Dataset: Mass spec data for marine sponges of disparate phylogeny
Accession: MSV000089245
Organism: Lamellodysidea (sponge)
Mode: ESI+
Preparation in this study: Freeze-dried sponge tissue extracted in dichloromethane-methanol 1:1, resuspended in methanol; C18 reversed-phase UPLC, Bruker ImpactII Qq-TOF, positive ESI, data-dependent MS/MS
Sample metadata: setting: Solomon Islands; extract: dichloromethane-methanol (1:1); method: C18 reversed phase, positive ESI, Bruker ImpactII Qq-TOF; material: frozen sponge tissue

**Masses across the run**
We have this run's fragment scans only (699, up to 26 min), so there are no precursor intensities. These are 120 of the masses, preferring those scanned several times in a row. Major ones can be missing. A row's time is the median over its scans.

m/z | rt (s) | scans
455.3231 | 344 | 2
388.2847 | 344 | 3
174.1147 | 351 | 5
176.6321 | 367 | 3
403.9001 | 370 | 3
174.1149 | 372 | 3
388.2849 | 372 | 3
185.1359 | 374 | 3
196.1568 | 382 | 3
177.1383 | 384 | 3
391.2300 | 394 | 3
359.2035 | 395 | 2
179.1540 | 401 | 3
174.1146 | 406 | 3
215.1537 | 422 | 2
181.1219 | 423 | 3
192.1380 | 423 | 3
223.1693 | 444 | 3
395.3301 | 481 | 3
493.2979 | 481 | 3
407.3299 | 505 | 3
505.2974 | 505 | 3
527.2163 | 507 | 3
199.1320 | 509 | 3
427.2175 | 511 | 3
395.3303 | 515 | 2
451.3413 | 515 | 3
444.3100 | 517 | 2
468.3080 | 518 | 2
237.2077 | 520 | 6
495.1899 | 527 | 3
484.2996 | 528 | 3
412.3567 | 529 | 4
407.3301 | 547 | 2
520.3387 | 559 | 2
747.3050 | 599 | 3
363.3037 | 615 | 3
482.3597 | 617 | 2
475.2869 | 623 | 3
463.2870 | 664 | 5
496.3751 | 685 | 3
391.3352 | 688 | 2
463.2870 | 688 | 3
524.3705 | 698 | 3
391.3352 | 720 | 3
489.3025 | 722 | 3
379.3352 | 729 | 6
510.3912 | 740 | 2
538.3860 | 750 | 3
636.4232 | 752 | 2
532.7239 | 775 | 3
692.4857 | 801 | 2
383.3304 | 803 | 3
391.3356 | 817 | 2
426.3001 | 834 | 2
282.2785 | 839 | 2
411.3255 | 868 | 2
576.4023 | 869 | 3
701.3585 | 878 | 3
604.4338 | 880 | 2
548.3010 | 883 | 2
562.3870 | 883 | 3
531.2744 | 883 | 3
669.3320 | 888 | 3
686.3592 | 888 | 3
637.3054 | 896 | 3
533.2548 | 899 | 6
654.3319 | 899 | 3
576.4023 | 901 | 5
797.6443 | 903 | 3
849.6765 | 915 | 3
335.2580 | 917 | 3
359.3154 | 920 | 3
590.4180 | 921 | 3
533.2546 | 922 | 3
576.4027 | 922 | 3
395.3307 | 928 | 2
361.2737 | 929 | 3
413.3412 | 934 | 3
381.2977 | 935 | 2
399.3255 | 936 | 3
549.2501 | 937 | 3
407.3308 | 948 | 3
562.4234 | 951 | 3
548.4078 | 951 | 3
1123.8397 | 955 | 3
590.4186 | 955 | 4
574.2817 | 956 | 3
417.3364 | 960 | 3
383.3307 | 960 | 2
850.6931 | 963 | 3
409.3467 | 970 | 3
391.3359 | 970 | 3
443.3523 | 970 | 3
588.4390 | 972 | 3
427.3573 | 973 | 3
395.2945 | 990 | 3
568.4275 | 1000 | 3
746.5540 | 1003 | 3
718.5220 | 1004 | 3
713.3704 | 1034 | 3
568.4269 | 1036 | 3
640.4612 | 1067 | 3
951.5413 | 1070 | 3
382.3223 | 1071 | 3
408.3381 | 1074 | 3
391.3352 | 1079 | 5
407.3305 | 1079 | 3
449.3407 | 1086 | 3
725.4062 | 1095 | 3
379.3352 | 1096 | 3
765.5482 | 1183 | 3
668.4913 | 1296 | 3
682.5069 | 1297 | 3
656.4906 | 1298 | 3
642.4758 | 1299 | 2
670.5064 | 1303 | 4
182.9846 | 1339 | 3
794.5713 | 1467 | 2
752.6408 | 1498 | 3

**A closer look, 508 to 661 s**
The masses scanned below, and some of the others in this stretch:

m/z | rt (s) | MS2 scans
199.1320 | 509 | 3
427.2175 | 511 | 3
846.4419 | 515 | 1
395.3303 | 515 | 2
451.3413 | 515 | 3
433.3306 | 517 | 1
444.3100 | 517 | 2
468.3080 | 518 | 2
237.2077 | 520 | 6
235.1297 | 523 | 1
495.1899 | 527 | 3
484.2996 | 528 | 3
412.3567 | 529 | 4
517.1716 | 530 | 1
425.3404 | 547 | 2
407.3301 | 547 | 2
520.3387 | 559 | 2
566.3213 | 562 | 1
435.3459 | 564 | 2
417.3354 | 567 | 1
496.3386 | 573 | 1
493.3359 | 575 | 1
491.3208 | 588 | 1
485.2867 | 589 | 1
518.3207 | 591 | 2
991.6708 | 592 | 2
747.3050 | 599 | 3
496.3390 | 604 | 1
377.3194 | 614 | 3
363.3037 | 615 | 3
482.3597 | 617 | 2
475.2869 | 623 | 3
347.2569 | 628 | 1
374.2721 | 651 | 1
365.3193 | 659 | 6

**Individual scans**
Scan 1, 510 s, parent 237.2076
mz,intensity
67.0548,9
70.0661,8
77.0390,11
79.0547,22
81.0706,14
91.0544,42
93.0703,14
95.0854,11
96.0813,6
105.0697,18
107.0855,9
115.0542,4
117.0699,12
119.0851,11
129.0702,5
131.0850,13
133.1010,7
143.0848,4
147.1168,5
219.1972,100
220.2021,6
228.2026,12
Mass differences fit H2O to 219.1972. Small ions: 96.0813 C6H10N+. No confident formula. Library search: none.

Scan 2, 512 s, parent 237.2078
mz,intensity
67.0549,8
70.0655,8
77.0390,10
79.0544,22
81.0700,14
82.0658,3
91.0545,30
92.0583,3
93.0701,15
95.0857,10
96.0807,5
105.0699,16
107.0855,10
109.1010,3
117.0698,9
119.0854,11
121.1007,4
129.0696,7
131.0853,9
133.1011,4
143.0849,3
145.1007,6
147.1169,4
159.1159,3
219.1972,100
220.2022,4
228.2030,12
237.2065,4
Mass differences fit H2O to 219.1972. Small ions: 70.0655 C4H8N+. No confident formula. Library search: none.

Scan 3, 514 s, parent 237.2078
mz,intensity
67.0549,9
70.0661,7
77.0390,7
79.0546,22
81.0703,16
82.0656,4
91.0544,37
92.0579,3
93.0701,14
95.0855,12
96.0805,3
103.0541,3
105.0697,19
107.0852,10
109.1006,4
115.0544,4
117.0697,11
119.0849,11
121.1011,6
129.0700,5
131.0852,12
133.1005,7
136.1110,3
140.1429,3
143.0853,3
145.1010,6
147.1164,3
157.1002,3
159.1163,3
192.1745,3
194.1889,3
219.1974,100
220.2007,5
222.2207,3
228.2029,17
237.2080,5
Mass differences fit H2O to 219.1974. No confident formula. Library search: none.

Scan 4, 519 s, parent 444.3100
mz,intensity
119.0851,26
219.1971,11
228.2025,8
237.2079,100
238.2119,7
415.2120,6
Small ions: 119.0851 C9H11+. Formula candidates: C27H42NO4+ 0.51. The first would be C27H41NO4 as [M+H]+. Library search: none.

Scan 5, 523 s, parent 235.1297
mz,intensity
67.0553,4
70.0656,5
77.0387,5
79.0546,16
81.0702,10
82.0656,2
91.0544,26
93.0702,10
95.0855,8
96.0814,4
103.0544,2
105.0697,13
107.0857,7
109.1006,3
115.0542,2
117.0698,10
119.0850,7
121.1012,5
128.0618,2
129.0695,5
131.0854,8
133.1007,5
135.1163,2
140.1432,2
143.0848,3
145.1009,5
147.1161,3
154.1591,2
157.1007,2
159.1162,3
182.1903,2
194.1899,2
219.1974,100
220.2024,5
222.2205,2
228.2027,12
Ion formula C12H20NaO3+; adduct and structure open. Another ion of the same compound would help confirm this. Some main peaks are unassigned, so the spectrum may be mixed.

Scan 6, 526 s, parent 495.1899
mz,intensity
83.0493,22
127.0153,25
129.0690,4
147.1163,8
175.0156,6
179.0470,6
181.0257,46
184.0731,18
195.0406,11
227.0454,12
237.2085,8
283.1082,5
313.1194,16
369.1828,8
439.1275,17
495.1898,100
Mass differences fit C4H8 to 439.1275. Best ion formula, uncertain: C24H28N6O4P+. Another ion of the same compound would help confirm this.

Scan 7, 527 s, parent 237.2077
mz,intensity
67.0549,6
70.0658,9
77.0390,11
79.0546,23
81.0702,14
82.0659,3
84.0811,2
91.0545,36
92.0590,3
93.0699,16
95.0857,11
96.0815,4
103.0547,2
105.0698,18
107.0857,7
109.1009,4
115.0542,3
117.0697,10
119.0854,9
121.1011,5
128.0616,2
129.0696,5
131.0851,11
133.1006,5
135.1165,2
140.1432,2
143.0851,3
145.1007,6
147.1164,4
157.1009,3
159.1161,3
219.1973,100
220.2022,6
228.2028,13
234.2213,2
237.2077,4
Mass differences fit H2O to 219.1973. No confident formula. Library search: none.

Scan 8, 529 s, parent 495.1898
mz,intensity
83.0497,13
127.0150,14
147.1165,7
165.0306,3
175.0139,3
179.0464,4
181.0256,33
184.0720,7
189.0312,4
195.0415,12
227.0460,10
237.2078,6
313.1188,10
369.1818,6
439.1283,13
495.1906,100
Mass differences fit C4H8 to 439.1283. Best ion formula, uncertain: C24H28N6O4P+. Another ion of the same compound would help confirm this.

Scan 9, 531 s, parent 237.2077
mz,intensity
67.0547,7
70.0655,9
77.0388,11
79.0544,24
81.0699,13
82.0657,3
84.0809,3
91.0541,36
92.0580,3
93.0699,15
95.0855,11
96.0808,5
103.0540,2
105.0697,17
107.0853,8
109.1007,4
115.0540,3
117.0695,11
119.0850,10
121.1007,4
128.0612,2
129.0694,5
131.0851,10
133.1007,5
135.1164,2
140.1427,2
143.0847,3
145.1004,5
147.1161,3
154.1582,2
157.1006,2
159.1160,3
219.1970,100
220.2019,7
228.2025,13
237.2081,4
Mass differences fit H2O to 219.1970. Small ions: 70.0655 C4H8N+. No confident formula. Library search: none.

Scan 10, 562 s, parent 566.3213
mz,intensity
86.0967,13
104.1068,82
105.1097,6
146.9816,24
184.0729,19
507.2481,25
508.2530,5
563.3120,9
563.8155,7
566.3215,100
Mass differences fit C3H9N to 507.2481. A weak lead: LPC 20:4, C28H50NO7P, [M+Na]+.

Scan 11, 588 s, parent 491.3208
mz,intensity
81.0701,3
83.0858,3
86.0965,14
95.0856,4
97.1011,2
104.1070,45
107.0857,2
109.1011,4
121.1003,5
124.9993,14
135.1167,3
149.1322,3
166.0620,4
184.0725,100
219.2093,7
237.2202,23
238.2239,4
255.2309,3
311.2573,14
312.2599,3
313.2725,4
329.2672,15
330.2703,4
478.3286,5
Mass differences fit C6H10O5 to 329.2672, C6H12O6 to 311.2573. Small ions: 104.1070 C5H14NO+, 86.0965 C5H12N+. No confident formula. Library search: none.

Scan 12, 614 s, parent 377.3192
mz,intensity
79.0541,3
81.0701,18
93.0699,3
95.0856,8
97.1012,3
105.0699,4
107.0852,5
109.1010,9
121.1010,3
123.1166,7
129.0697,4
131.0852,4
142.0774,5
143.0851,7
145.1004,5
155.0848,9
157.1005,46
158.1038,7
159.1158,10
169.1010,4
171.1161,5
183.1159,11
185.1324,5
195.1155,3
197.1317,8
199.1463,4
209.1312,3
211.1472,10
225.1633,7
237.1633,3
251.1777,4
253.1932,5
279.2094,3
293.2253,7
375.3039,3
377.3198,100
Best ion formula, uncertain: C28H41+.

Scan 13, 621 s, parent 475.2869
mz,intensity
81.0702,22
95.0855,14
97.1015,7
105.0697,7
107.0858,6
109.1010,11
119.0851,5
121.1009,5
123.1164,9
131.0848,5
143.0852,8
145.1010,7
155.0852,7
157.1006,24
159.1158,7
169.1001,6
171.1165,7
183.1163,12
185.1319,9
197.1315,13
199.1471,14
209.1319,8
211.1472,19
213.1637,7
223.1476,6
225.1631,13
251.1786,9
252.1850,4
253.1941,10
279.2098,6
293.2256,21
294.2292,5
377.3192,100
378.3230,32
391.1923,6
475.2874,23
Small ions: 157.1006 C12H13+, 123.1164 C9H15+, 109.1010 C8H13+, 95.0855 C7H11+, 81.0702 C6H9+. No confident formula. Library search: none.

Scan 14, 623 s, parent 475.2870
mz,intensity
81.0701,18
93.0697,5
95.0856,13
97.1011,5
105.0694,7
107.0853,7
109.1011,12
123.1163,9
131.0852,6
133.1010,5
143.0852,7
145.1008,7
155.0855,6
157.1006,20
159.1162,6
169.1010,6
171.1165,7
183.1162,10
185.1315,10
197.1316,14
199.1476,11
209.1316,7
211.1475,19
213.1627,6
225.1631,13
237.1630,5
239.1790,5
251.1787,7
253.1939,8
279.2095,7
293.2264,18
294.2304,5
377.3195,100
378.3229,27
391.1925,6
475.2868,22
Small ions: 157.1006 C12H13+, 123.1163 C9H15+, 109.1011 C8H13+, 95.0856 C7H11+, 81.0701 C6H9+. Formula candidates: C28H43O4S+ 0.43. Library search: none.

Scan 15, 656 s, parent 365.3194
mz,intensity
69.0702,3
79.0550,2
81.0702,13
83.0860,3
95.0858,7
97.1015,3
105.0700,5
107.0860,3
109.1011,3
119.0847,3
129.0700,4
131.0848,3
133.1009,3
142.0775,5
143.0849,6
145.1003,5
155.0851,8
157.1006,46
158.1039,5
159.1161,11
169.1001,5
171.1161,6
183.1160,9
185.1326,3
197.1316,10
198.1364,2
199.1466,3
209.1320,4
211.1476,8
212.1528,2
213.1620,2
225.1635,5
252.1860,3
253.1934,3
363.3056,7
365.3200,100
Ion C27H41+, likely [M+H-2H2O]+ of C27H44O2; structure open.
Chance of each structure for C27H44O2 [M+H-2H2O]+: CC(C)CCCC(C)C1CCC2C3C=CC4=CC(O)CC(O)C4(C)C3CCC12C: 7%; CC1=C(C=CC2=CCCC3(C)C2CCC3C(C)CCCC(C)C)CC(O)CC1O: 7%; CC(C)CCCC(C)C1CCC2C3=C(CCC21C)C1(C)CCC(O)CC1=CC3O (in silico): 5%; not listed: 81%

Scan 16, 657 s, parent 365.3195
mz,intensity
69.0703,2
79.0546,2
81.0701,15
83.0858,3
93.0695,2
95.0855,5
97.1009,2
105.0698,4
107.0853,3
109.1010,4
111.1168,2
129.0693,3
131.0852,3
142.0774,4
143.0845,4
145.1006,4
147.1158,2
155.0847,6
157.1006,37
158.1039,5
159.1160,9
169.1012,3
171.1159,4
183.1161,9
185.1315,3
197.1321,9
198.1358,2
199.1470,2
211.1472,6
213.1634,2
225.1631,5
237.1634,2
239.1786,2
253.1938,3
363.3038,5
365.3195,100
Best ion formula, uncertain: C27H41+.

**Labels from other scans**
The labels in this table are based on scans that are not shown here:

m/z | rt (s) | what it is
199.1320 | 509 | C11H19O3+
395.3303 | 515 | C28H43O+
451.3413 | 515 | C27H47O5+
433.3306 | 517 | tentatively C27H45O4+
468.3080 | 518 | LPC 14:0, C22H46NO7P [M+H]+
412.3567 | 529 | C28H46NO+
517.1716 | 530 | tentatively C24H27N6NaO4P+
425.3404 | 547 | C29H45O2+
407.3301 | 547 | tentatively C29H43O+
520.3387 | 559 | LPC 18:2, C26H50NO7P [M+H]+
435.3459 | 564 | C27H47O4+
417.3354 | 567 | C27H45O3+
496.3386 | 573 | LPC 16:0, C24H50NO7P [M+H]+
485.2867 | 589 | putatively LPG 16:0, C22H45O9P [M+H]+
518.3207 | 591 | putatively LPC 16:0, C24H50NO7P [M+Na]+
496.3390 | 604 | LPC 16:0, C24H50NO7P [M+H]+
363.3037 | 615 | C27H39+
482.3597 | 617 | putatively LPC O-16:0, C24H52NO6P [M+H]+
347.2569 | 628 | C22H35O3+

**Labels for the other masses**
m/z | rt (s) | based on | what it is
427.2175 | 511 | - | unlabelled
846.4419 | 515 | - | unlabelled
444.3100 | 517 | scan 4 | unlabelled
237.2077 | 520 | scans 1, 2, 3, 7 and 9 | unlabelled
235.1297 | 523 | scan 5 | probably C12H20NaO3+ (the spectrum may be mixed)
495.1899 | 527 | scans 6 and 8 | tentatively C24H28N6O4P+
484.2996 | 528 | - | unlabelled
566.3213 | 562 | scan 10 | tentatively LPC 20:4, C28H50NO7P [M+Na]+
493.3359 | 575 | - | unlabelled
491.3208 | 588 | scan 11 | unlabelled
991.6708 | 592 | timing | probably [2M+H]+ of the molecule that gives 518.3207 (putatively LPC 16:0)
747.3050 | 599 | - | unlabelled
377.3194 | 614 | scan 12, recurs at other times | tentatively C28H41+ (perhaps background, or a peak's tail)
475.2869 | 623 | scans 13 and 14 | unlabelled
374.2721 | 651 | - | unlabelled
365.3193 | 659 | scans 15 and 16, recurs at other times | probably C27H44O2 [M+H-2H2O]+ (perhaps background, or a peak's tail)

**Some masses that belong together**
- At 591 s, 2 masses probably come from one molecule, putatively LPC 16:0 (C24H50NO7P): 518.3207 [M+Na]+ and 991.6708 [2M+H]+.